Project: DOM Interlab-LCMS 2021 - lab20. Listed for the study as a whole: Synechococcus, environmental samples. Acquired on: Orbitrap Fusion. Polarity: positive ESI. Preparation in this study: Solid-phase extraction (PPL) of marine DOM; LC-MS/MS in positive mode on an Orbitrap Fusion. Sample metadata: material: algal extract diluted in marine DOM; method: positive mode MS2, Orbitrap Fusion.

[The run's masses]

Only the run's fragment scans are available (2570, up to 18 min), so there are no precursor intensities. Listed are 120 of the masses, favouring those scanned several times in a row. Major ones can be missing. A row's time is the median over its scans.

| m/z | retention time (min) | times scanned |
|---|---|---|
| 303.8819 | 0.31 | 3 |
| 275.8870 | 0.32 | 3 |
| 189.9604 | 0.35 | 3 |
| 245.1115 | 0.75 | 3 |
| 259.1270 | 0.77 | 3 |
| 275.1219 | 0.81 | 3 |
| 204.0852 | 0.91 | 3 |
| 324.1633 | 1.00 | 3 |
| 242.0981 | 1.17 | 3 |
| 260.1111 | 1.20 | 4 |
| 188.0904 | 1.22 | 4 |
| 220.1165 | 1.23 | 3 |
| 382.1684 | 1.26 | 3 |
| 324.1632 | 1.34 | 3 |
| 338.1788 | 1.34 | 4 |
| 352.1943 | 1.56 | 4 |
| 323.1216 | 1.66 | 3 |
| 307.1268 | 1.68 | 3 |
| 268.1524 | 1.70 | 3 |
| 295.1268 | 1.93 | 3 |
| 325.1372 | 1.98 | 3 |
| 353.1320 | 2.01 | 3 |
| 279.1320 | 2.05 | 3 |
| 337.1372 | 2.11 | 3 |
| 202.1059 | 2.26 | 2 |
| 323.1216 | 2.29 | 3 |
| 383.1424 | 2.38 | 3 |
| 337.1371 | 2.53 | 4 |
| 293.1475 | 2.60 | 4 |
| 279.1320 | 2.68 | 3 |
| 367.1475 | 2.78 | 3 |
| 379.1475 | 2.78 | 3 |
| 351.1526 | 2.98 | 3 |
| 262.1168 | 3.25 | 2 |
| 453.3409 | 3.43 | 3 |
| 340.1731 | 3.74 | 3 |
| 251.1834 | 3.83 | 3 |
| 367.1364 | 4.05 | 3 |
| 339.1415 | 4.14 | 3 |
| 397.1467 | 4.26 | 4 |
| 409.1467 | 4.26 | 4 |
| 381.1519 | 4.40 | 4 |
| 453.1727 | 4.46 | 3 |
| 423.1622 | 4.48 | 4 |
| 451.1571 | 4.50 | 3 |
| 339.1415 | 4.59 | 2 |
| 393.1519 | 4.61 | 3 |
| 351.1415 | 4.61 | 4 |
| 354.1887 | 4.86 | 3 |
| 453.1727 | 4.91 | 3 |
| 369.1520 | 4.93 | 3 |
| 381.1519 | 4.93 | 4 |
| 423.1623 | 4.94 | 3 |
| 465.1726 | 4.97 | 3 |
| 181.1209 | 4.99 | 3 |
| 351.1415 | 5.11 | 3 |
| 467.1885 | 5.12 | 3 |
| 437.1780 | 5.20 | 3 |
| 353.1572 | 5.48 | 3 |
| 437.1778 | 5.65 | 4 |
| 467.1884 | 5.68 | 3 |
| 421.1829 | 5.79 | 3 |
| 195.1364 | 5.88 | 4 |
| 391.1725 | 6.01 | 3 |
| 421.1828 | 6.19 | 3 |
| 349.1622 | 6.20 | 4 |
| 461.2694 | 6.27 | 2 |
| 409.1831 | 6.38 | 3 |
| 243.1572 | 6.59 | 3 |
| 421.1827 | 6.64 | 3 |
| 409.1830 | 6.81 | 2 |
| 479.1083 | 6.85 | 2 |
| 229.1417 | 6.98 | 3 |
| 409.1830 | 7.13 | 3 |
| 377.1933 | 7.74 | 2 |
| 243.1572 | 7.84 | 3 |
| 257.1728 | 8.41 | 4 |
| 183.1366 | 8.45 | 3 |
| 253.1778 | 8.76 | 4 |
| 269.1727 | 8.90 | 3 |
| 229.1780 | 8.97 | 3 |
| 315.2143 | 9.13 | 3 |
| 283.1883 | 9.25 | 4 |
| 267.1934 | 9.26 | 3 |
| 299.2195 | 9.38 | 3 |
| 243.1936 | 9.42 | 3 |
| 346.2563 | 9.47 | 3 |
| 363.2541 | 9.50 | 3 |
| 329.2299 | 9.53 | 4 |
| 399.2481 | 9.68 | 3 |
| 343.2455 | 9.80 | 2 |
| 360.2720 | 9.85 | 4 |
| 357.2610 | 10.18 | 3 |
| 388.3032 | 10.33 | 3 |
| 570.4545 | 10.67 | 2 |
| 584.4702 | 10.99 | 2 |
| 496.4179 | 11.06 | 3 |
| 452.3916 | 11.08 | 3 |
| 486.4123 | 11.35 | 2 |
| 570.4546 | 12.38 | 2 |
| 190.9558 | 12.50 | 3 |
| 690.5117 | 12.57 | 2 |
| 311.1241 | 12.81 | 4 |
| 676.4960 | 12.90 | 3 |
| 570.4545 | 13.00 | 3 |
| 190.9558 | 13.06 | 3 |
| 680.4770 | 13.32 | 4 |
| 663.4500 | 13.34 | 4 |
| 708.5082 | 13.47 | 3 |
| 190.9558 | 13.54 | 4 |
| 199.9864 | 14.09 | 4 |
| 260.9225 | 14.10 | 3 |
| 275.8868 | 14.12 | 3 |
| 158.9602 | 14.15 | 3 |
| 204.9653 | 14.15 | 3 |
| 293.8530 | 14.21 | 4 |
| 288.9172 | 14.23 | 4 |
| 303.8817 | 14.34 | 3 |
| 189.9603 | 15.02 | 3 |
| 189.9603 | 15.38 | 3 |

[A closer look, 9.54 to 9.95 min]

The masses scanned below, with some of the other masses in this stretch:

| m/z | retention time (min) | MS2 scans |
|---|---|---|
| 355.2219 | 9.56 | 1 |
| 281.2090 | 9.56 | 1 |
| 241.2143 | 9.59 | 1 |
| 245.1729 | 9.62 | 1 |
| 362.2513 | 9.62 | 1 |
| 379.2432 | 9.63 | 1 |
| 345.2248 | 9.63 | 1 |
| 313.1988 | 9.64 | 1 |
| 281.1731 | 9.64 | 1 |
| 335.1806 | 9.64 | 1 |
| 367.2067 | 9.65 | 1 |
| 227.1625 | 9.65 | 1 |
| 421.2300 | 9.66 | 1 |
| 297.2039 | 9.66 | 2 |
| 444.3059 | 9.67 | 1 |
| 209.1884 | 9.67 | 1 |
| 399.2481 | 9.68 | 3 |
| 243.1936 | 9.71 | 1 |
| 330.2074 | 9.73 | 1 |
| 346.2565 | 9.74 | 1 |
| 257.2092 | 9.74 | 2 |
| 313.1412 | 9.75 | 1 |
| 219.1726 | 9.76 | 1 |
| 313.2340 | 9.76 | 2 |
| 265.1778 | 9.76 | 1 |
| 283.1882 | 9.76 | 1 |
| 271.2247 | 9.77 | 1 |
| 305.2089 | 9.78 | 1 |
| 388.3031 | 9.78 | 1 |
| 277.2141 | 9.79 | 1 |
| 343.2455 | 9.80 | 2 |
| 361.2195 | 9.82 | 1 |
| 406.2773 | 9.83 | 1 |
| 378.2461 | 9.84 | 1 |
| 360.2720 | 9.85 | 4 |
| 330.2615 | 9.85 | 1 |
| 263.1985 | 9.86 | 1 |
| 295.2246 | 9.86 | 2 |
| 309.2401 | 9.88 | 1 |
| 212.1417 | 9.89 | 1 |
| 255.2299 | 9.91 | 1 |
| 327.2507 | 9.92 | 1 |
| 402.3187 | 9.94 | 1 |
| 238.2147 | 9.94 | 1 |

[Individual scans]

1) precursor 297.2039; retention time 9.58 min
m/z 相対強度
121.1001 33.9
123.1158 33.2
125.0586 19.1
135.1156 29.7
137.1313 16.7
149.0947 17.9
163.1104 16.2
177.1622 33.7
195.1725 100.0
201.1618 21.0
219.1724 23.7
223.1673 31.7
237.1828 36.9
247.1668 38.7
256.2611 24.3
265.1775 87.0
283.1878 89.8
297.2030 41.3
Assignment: The ion is C17H29O4+.
Peak assignments: 121.1001 C9H13+; 123.1158 C9H15+; 125.0586 C7H9O2+; 135.1156 C10H15+; 137.1313 C10H17+; 149.0947 C10H13O+; 163.1104 C11H15O+; 177.1622 C13H21+; 195.1725 C13H23O+; 201.1618 C15H21+; 219.1724 C15H23O+ (C2H6O3 lost); 223.1673 C14H23O2+ (C3H6O2 lost); 237.1828 C15H25O2+ (C2H4O2 lost); 247.1668 C16H23O2+; 265.1775 C16H25O3+ (CH4O lost); 283.1878 C16H27O4+ (CH2 lost); 297.2030 C17H29O4+ precursor

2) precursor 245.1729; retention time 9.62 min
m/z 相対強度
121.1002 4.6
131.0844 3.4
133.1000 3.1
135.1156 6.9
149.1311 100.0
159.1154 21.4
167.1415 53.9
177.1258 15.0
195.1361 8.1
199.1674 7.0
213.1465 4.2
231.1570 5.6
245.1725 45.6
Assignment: The ion is C13H25O4+.
Peak assignments: 121.1002 C9H13+; 135.1156 C10H15+; 149.1311 C11H17+; 159.1154 C12H15+; 167.1415 C11H19O+ (C2H6O3 lost); 177.1258 C12H17O+; 195.1361 C12H19O2+; 199.1674 C12H23O2+ (CH2O2 lost); 213.1465 C12H21O3+ (CH4O lost); 231.1570 C12H23O4+ (CH2 lost); 245.1725 C13H25O4+ precursor

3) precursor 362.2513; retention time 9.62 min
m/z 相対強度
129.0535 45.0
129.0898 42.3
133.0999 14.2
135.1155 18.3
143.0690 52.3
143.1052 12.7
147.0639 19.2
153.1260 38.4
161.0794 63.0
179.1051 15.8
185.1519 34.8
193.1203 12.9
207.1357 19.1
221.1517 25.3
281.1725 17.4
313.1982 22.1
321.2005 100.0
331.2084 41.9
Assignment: C18H36NO6+; most likely C18H32O6 as [M+NH4]+. No structure assigned. This scan alone may not settle the call.
Peak assignments: 129.0535 C6H9O3+; 129.0898 C7H13O2+; 133.0999 C10H13+; 135.1155 C10H15+; 143.0690 C7H11O3+; 143.1052 C8H15O2+; 147.0639 C6H11O4+; 153.1260 C10H17O+; 161.0794 C7H13O4+; 179.1051 C11H15O2+; 185.1519 C11H21O2+; 193.1203 C12H17O2+; 281.1725 C16H25O4+; 313.1982 C17H29O5+; 331.2084 C17H31O6+ (CH5N lost)

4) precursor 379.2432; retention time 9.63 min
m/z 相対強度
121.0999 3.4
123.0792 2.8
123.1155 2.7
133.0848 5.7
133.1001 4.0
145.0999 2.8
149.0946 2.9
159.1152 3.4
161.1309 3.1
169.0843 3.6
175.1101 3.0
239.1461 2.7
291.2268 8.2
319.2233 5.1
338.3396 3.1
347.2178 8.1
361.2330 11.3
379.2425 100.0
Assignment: Tentative composition C20H36NaO5+. This scan alone may not settle the call.
Peak assignments: 121.0999 C9H13+; 123.0792 C8H11O+; 123.1155 C9H15+; 133.1001 C10H13+; 145.0999 C11H13+; 149.0946 C10H13O+; 159.1152 C12H15+; 161.1309 C12H17+; 169.0843 C9H13O3+; 175.1101 C12H15O+; 291.2268 C17H32NaO2+ (C3H4O3 lost); 319.2233 C20H31O3+; 379.2425 C20H36NaO5+ precursor

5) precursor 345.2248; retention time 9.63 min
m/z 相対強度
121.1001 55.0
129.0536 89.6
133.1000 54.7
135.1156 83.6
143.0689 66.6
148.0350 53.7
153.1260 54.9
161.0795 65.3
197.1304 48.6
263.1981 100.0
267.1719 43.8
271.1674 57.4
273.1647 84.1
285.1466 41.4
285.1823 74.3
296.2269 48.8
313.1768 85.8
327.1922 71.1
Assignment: Appears at about the same time as scan 3, and together they fit one molecule, C18H32O6, as [M+NH4]+ there and [M+H]+ here. The ion is then C18H33O6+.
Peak assignments: 121.1001 C9H13+; 129.0536 C6H9O3+; 133.1000 C10H13+; 135.1156 C10H15+; 143.0689 C7H11O3+; 153.1260 C10H17O+; 161.0795 C7H13O4+; 197.1304 C15H17+; 263.1981 C17H27O2+

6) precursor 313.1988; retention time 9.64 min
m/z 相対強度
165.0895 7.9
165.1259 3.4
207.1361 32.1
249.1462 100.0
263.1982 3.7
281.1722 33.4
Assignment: Tentative composition C17H29O5+.
Peak assignments: 165.0895 C10H13O2+; 207.1361 C13H19O2+; 249.1462 C15H21O3+; 281.1722 C16H25O4+ (CH4O lost)

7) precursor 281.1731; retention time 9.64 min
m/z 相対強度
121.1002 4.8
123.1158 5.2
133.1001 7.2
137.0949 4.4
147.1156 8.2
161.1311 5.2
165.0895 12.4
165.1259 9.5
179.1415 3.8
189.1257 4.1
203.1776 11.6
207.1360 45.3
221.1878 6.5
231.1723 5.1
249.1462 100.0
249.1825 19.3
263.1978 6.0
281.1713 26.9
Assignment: The ion is C16H25O4+.
Peak assignments: 121.1002 C9H13+; 123.1158 C9H15+; 133.1001 C10H13+; 137.0949 C9H13O+; 147.1156 C11H15+; 161.1311 C12H17+; 165.0895 C10H13O2+; 165.1259 C11H17O+; 189.1257 C13H17O+ (C3H8O3 lost); 203.1776 C15H23+ (CH2O4 lost); 207.1360 C13H19O2+ (C3H6O2 lost); 249.1462 C15H21O3+ (CH4O lost); 281.1713 C16H25O4+ precursor

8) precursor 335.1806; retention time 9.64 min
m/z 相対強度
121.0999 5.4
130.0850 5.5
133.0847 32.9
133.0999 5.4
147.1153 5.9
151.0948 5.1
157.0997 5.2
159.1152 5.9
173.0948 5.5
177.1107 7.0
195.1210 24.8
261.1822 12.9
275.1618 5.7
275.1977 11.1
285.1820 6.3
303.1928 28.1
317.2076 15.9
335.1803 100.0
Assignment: C17H28NaO5+; most likely C17H28O5 as [M+Na]+. No structure assigned. Another ion of the same compound would help confirm this.
Peak assignments: 121.0999 C9H13+; 133.0999 C10H13+; 147.1153 C11H15+; 151.0948 C6H15O4+; 157.0997 C12H13+; 159.1152 C12H15+; 173.0948 C12H13O+; 195.1210 C8H19O5+; 261.1822 C17H25O2+; 275.1618 C17H23O3+; 335.1803 C17H28NaO5+ precursor

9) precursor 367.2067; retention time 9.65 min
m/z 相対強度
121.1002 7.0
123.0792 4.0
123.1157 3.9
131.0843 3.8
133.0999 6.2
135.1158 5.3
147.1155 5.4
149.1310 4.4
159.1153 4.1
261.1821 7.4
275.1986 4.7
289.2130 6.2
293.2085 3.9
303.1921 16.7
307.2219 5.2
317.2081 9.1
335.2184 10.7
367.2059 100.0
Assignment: Elutes with scan 3, and the two masses fit one molecule, C18H32O6, as [M+NH4]+ there and [M+Na]+ here. The ion is then C18H32NaO6+.
Peak assignments: 121.1002 C9H13+; 123.0792 C8H11O+; 123.1157 C9H15+; 131.0843 C10H11+; 133.0999 C10H13+; 135.1158 C10H15+; 147.1155 C11H15+; 149.1310 C11H17+; 159.1153 C12H15+; 261.1821 C17H25O2+; 275.1986 C18H27O2+; 293.2085 C18H29O3+; 367.2059 C18H32NaO6+ precursor

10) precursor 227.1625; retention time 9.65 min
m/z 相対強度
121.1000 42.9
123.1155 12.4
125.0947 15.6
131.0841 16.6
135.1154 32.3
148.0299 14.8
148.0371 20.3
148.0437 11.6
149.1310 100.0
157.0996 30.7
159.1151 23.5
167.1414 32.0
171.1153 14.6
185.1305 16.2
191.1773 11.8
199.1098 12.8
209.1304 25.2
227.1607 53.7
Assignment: The ion is C13H23O3+.
Peak assignments: 121.1000 C9H13+; 123.1155 C9H15+; 125.0947 C8H13O+; 131.0841 C10H11+; 135.1154 C10H15+ (C3H8O3 lost); 149.1310 C11H17+ (C2H6O3 lost); 157.0996 C12H13+; 159.1151 C12H15+; 167.1414 C11H19O+ (C2H4O2 lost); 227.1607 C13H23O3+ precursor

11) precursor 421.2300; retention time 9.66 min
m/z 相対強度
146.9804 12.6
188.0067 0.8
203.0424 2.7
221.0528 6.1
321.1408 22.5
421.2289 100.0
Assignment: C18H39NaO7P+; most likely C18H39O7P as [M+Na]+. No structure assigned. Class: Organic phosphoric acids and derivatives.
Structure candidates for C18H39O7P [M+Na]+, most likely first: 17% Tri(butoxyethyl)phosphate, CCCCOCCOP(=O)(OCCOCCCC)OCCOCCCC; 83% something else
Peak assignments: 146.9804 C2H5NaO4P+; 203.0424 C6H13NaO4P+; 221.0528 C6H15NaO5P+; 321.1408 C12H27NaO6P+; 421.2289 C18H39NaO7P+ precursor

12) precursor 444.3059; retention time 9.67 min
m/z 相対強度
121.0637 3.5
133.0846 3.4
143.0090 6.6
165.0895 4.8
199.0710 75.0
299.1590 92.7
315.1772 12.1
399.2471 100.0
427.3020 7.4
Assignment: C20H47NO7P+; most likely C20H43O7P as [M+NH4]+. No structure assigned. This scan alone may not settle the call.
Peak assignments: 143.0090 C2H8O5P+; 165.0895 C10H13O2+; 199.0710 C6H16O5P+; 299.1590 C12H28O6P+; 399.2471 C18H40O7P+ (C2H7N lost)

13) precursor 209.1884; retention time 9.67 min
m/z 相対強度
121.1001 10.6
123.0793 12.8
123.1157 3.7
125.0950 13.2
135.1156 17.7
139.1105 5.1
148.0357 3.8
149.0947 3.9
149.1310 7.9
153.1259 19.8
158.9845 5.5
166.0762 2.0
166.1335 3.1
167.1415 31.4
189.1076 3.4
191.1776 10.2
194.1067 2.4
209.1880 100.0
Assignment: The ion is C14H25O+.
Peak assignments: 121.1001 C9H13+ (C5H12O lost); 123.0793 C8H11O+ (C6H14 lost); 123.1157 C9H15+ (C5H10O lost); 125.0950 C8H13O+ (C6H12 lost); 135.1156 C10H15+ (C4H10O lost); 139.1105 C9H15O+ (C5H10 lost); 149.1310 C11H17+ (C3H8O lost); 153.1259 C10H17O+ (C4H8 lost); 167.1415 C11H19O+ (C3H6 lost); 191.1776 C14H23+ (H2O lost); 209.1880 C14H25O+ precursor

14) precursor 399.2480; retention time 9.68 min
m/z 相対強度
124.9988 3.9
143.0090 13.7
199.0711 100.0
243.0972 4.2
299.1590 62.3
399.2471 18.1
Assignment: Elutes with scan 11, and together they fit one molecule, C18H39O7P, as [M+Na]+ there and [M+H]+ here. C18H39O7P, seen as [M+H]+. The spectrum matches Tri(butoxyethyl)phosphate, CCCCOCCOP(=O)(OCCOCCCC)OCCOCCCC (MSI level 2). The isomer CCCCOC(C)OP(=O)(OC(C)OCCCC)OC(C)OCCCC fits about as well. Compound class: Organic acids and derivatives / Organic phosphoric acids and derivatives.
Peak assignments: 124.9988 C2H6O4P+; 143.0090 C2H8O5P+; 199.0711 C6H16O5P+; 243.0972 C8H20O6P+; 299.1590 C12H28O6P+; 399.2471 C18H40O7P+ precursor

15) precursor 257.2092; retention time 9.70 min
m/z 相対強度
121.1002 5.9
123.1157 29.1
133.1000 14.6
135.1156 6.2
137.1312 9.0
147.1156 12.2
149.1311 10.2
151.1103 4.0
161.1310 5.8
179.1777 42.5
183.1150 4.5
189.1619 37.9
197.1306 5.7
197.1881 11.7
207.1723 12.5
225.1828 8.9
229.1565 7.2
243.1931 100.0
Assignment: C15H29O3+; most likely C15H28O3 as [M+H]+. No structure assigned.
Peak assignments: 121.1002 C9H13+; 123.1157 C9H15+; 133.1000 C10H13+; 135.1156 C10H15+; 137.1312 C10H17+; 161.1310 C12H17+; 179.1777 C13H23+ (C2H6O3 lost); 189.1619 C14H21+; 197.1881 C13H25O+ (C2H4O2 lost); 207.1723 C14H23O+; 225.1828 C14H25O2+ (CH4O lost); 243.1931 C14H27O3+ (CH2 lost)

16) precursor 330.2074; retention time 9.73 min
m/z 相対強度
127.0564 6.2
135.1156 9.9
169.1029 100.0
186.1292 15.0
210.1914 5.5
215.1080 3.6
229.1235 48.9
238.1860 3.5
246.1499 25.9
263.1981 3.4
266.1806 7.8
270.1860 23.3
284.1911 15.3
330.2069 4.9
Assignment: C17H32NO3S+; most likely C17H31NO3S as [M+H]+. No structure assigned. Class: Carboxylic acids and derivatives.
Peak assignments: 127.0564 C7H11S+; 135.1156 C10H15+; 169.1029 C10H17S+; 186.1292 C10H20NS+; 229.1235 C12H21O2S+; 246.1499 C12H24NO2S+ (C5H8O lost); 270.1860 C15H28NOS+ (C2H4O2 lost); 330.2069 C17H32NO3S+ precursor

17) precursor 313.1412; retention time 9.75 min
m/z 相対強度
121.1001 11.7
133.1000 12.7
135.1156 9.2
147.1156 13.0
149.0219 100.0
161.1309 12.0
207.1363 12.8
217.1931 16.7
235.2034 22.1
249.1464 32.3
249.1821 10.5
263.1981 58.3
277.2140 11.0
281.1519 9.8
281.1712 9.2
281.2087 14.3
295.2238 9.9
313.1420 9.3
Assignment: C19H21O4+; most likely C19H20O4 as [M+H]+. No structure assigned.

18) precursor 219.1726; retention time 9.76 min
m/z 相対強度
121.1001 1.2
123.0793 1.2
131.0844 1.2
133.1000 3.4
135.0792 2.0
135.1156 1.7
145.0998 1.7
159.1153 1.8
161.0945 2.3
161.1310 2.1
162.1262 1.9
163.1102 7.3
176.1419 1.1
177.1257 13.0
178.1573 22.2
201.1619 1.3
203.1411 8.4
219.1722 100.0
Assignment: C15H23O+; most likely C15H22O as [M+H]+. No structure assigned.
Peak assignments: 121.1001 C9H13+ (C6H10O lost); 123.0793 C8H11O+ (C7H12 lost); 131.0844 C10H11+ (C5H12O lost); 133.1000 C10H13+ (C5H10O lost); 135.0792 C9H11O+ (C6H12 lost); 135.1156 C10H15+ (C5H8O lost); 145.0998 C11H13+ (C4H10O lost); 159.1153 C12H15+ (C3H8O lost); 161.0945 C11H13O+ (C4H10 lost); 161.1310 C12H17+ (C3H6O lost); 163.1102 C11H15O+ (C4H8 lost); 177.1257 C12H17O+ (C3H6 lost); 201.1619 C15H21+ (H2O lost); 203.1411 C14H19O+ (CH4 lost); 219.1722 C15H23O+ precursor

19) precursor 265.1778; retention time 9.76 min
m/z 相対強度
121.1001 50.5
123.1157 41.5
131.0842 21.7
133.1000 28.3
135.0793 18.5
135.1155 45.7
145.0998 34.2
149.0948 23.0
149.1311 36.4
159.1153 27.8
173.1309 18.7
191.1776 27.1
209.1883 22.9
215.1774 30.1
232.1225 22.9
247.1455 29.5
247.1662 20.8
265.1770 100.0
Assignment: The ion is C16H25O3+.
Peak assignments: 121.1001 C9H13+; 123.1157 C9H15+; 131.0842 C10H11+; 133.1000 C10H13+; 135.0793 C9H11O+; 135.1155 C10H15+; 145.0998 C11H13+; 149.0948 C10H13O+; 149.1311 C11H17+; 159.1153 C12H15+; 173.1309 C13H17+ (C3H8O3 lost); 191.1776 C14H23+ (C2H2O3 lost); 209.1883 C14H25O+ (C2O2 lost); 247.1662 C16H23O2+ (H2O lost); 265.1770 C16H25O3+ precursor

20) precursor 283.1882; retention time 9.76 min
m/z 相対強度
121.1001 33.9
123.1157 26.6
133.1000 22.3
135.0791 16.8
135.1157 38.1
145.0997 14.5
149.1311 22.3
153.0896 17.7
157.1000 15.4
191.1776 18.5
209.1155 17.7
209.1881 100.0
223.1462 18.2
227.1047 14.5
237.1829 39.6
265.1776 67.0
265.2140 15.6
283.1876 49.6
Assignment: The ion is C16H27O4+.
Peak assignments: 121.1001 C9H13+; 123.1157 C9H15+; 133.1000 C10H13+; 135.0791 C9H11O+; 135.1157 C10H15+; 145.0997 C11H13+; 149.1311 C11H17+; 153.0896 C9H13O2+; 191.1776 C14H23+ (C2H4O4 lost); 209.1155 C12H17O3+ (C4H10O lost); 209.1881 C14H25O+ (C2H2O3 lost); 237.1829 C15H25O2+ (CH2O2 lost); 265.1776 C16H25O3+ (H2O lost); 283.1876 C16H27O4+ precursor

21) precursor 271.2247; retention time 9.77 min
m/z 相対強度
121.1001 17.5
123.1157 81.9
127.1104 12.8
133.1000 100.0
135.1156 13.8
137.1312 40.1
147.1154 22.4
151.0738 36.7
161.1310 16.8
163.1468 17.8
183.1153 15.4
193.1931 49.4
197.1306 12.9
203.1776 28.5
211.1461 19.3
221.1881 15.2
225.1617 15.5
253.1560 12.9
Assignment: C16H31O3+; most likely C16H30O3 as [M+H]+. No structure assigned.
Peak assignments: 121.1001 C9H13+; 123.1157 C9H15+; 127.1104 C8H15O+; 133.1000 C10H13+; 135.1156 C10H15+; 137.1312 C10H17+; 147.1154 C11H15+; 193.1931 C14H25+ (C2H6O3 lost); 203.1776 C15H23+; 221.1881 C15H25O+

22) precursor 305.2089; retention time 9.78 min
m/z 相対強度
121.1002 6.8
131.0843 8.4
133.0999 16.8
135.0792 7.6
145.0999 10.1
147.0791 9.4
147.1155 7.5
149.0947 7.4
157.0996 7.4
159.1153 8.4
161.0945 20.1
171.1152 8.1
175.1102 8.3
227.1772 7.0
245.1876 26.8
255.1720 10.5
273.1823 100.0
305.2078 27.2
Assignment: The ion is C19H29O3+.
Peak assignments: 121.1002 C9H13+; 131.0843 C10H11+; 133.0999 C10H13+; 135.0792 C9H11O+; 145.0999 C11H13+; 147.0791 C10H11O+; 147.1155 C11H15+; 149.0947 C10H13O+; 157.0996 C12H13+; 159.1153 C12H15+; 161.0945 C11H13O+; 171.1152 C13H15+; 175.1102 C12H15O+; 227.1772 C17H23+ (C2H6O3 lost); 245.1876 C17H25O+ (C2H4O2 lost); 255.1720 C18H23O+; 273.1823 C18H25O2+ (CH4O lost); 305.2078 C19H29O3+ precursor

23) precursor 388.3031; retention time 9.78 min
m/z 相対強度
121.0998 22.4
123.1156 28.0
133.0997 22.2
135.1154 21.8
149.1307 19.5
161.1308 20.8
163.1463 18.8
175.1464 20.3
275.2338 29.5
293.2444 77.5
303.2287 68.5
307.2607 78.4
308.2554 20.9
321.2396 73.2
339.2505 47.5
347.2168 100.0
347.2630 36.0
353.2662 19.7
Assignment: The ion is C21H42NO5+.
Peak assignments: 121.0998 C9H13+; 123.1156 C9H15+; 133.0997 C10H13+; 135.1154 C10H15+; 149.1307 C11H17+; 161.1308 C12H17+; 163.1463 C12H19+; 175.1464 C13H19+; 275.2338 C19H31O+; 293.2444 C19H33O2+; 303.2287 C20H31O2+; 307.2607 C20H35O2+; 308.2554 C19H34NO2+; 321.2396 C20H33O3+; 339.2505 C20H35O4+; 353.2662 C21H37O4+ (H2O + NH3 lost)

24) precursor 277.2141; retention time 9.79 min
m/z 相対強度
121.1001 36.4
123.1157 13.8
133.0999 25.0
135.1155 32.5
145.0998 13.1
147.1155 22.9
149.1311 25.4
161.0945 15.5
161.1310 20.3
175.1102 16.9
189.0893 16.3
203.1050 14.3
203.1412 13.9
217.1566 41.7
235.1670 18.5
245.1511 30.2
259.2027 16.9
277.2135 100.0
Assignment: The ion is C18H29O2+.
Peak assignments: 121.1001 C9H13+; 123.1157 C9H15+; 133.0999 C10H13+; 135.1155 C10H15+; 145.0998 C11H13+; 147.1155 C11H15+; 149.1311 C11H17+; 161.0945 C11H13O+; 161.1310 C12H17+; 175.1102 C12H15O+; 203.1412 C14H19O+ (C4H10O lost); 217.1566 C15H21O+ (C3H8O lost); 235.1670 C15H23O2+ (C3H6 lost); 259.2027 C18H27O+ (H2O lost); 277.2135 C18H29O2+ precursor

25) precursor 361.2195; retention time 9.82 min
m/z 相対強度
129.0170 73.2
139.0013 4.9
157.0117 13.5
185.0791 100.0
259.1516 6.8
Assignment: Tributyl citrate, C18H32O7, [M+H]+, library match (level 2). SMILES CCCCOC(=O)CC(O)(CC(=O)OCCCC)C(=O)OCCCC. Class: Organic acids and derivatives > Carboxylic acids and derivatives.
Peak assignments: 129.0170 C5H5O4+; 157.0117 C6H5O5+; 185.0791 C9H13O4+; 259.1516 C13H23O5+

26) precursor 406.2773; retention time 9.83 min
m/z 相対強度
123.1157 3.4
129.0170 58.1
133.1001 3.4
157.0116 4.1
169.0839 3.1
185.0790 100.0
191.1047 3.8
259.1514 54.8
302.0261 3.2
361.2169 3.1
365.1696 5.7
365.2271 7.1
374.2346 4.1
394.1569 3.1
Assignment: C20H40NO7+; most likely C20H36O7 as [M+NH4]+. No structure assigned. Class: Carboxylic acids and derivatives.
Structure candidates for C20H36O7 [M+NH4]+, most likely first: 28% CCCCCCOC(=O)C(O)(CC(=O)OCCCC)CC(=O)OCCCC; 15% CCCCCCOC(=O)CC(O)(CC(=O)OCCCC)C(=O)OCCCC (in silico); 4% tributyl 2-ethoxypropane-1,2,3-tricarboxylate, CCCCOC(=O)CC(CC(=O)OCCCC)(OCC)C(=O)OCCCC; 53% something else
Peak assignments: 129.0170 C5H5O4+; 157.0116 C6H5O5+; 185.0790 C9H13O4+; 259.1514 C13H23O5+

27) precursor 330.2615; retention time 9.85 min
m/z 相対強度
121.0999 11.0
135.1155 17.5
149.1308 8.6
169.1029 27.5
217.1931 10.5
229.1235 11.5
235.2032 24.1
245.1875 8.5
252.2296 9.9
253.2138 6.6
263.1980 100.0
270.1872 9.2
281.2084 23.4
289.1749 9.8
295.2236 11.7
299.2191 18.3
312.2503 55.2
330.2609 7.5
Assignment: The ion is C18H36NO4+.
Peak assignments: 121.0999 C9H13+; 135.1155 C10H15+; 149.1308 C11H17+; 217.1931 C16H25+; 235.2032 C16H27O+; 245.1875 C17H25O+; 252.2296 C16H30NO+ (C2H6O3 lost); 253.2138 C16H29O2+ (C2H7NO2 lost); 263.1980 C17H27O2+; 281.2084 C17H29O3+; 295.2236 C18H31O3+ (H2O + NH3 lost); 299.2191 C17H31O4+ (CH5N lost); 312.2503 C18H34NO3+ (H2O lost); 330.2609 C18H36NO4+ precursor

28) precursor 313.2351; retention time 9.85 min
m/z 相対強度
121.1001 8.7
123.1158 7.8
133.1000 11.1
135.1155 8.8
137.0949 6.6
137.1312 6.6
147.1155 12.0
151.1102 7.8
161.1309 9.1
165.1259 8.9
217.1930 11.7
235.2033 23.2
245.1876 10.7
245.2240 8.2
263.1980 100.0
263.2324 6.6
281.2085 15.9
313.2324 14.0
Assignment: C18H33O4+; most likely C18H32O4 as [M+H]+. No structure assigned.
Peak assignments: 121.1001 C9H13+; 123.1158 C9H15+; 133.1000 C10H13+; 135.1155 C10H15+; 137.0949 C9H13O+; 137.1312 C10H17+; 147.1155 C11H15+; 151.1102 C10H15O+; 161.1309 C12H17+; 165.1259 C11H17O+; 217.1930 C16H25+; 235.2033 C16H27O+ (C2H6O3 lost); 245.1876 C17H25O+; 263.1980 C17H27O2+; 281.2085 C17H29O3+ (CH4O lost); 313.2324 C18H33O4+ precursor

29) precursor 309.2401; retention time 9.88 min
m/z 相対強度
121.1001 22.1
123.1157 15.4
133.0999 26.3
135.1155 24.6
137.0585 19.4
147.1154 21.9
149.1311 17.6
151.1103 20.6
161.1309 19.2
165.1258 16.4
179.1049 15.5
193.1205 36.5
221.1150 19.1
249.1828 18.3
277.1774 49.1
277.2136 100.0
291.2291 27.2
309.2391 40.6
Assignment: The ion is C19H33O3+.
Peak assignments: 121.1001 C9H13+; 123.1157 C9H15+; 133.0999 C10H13+; 135.1155 C10H15+; 137.0585 C8H9O2+; 147.1154 C11H15+; 149.1311 C11H17+; 151.1103 C10H15O+; 161.1309 C12H17+; 165.1258 C11H17O+; 179.1049 C11H15O2+; 193.1205 C12H17O2+; 249.1828 C16H25O2+ (C3H8O lost); 277.2136 C18H29O2+ (CH4O lost); 291.2291 C19H31O2+ (H2O lost); 309.2391 C19H33O3+ precursor

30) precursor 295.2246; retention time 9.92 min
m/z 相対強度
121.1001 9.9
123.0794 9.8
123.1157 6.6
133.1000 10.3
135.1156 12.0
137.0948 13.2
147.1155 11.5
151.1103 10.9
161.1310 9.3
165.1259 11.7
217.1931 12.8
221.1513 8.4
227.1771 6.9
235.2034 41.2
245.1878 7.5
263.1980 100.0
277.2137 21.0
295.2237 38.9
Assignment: The ion is C18H31O3+.
Peak assignments: 121.1001 C9H13+; 123.0794 C8H11O+; 123.1157 C9H15+; 133.1000 C10H13+; 135.1156 C10H15+; 137.0948 C9H13O+; 147.1155 C11H15+; 151.1103 C10H15O+; 161.1310 C12H17+; 165.1259 C11H17O+; 217.1931 C16H25+ (C2H6O3 lost); 221.1513 C14H21O2+ (C4H10O lost); 227.1771 C17H23+; 235.2034 C16H27O+ (C2H4O2 lost); 245.1878 C17H25O+; 263.1980 C17H27O2+ (CH4O lost); 277.2137 C18H29O2+ (H2O lost); 295.2237 C18H31O3+ precursor

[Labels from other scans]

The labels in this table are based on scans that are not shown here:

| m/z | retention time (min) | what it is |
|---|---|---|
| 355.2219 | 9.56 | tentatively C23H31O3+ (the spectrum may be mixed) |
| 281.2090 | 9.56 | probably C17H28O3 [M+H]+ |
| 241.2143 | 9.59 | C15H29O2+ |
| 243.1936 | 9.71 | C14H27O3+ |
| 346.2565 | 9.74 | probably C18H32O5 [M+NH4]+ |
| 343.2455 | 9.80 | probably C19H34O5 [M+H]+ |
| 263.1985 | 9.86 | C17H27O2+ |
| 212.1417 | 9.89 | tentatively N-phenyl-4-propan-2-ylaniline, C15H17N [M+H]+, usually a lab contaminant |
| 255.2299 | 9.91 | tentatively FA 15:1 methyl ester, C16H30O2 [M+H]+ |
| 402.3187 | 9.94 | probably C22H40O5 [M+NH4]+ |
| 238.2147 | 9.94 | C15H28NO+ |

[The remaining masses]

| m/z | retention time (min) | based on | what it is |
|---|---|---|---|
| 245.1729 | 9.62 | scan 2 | C13H25O4+ |
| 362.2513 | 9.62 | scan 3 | probably C18H32O6 [M+NH4]+ |
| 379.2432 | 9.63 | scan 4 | tentatively C20H36NaO5+ |
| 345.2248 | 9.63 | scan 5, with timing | probably [M+H]+ of the molecule that gives 362.2513 (C18H32O6) |
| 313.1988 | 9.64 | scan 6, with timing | probably [M+H]+ of the molecule that gives 335.1806 (C17H28O5) |
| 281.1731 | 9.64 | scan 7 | C16H25O4+ |
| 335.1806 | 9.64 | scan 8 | probably C17H28O5 [M+Na]+ |
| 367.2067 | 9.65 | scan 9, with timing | probably [M+Na]+ of the molecule that gives 362.2513 (C18H32O6) |
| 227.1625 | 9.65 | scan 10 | C13H23O3+ |
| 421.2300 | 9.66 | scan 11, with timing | probably [M+Na]+ of the molecule that gives 399.2481 (putatively Tri(butoxyethyl)phosphate or an isomer), usually a lab contaminant |
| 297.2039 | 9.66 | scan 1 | C17H29O4+ |
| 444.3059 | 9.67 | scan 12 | probably C20H43O7P [M+NH4]+ |
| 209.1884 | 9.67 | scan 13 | C14H25O+ |
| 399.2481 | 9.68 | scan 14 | putatively Tri(butoxyethyl)phosphate or an isomer, C18H39O7P [M+H]+, usually a lab contaminant |
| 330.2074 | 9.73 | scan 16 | probably C17H31NO3S [M+H]+ |
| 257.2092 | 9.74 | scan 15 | probably C15H28O3 [M+H]+ |
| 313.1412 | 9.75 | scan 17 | probably C19H20O4 [M+H]+ |
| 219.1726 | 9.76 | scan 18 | probably C15H22O [M+H]+ |
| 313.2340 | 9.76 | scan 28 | probably C18H32O4 [M+H]+ |
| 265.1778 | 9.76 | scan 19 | C16H25O3+ |
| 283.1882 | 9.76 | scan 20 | C16H27O4+ |
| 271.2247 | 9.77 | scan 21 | probably C16H30O3 [M+H]+ |
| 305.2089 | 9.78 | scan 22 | C19H29O3+ |
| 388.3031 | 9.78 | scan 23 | C21H42NO5+ |
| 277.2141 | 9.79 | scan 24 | C18H29O2+ |
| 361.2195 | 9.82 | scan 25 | putatively Tributyl citrate, C18H32O7 [M+H]+, usually a lab contaminant |
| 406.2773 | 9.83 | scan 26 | probably C20H36O7 [M+NH4]+ |
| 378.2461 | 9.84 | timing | probably [M+NH4]+ of the molecule that gives 361.2195 (putatively Tributyl citrate), usually a lab contaminant |
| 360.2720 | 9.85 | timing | probably [M+NH4]+ of the molecule that gives 343.2455 (C19H34O5) |
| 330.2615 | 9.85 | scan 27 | C18H36NO4+ |
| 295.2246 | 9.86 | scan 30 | C18H31O3+ |
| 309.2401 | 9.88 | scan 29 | C19H33O3+ |
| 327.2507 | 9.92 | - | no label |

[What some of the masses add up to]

- At 9.62 min, 3 masses probably come from one molecule, C18H32O6: 362.2513 [M+NH4]+, 345.2248 [M+H]+ and 367.2067 [M+Na]+.
- At 9.64 min, 2 masses probably come from one molecule, C17H28O5: 335.1806 [M+Na]+ and 313.1988 [M+H]+.
- At 9.68 min, 2 masses probably come from one molecule, putatively Tri(butoxyethyl)phosphate or an isomer (C18H39O7P), usually a lab contaminant: 399.2481 [M+H]+ and 421.2300 [M+Na]+.
- At 9.80 min, 2 masses probably come from one molecule, C19H34O5: 343.2455 [M+H]+ and 360.2720 [M+NH4]+.
- At 9.82 min, 2 masses probably come from one molecule, putatively Tributyl citrate (C18H32O7), usually a lab contaminant: 361.2195 [M+H]+ and 378.2461 [M+NH4]+.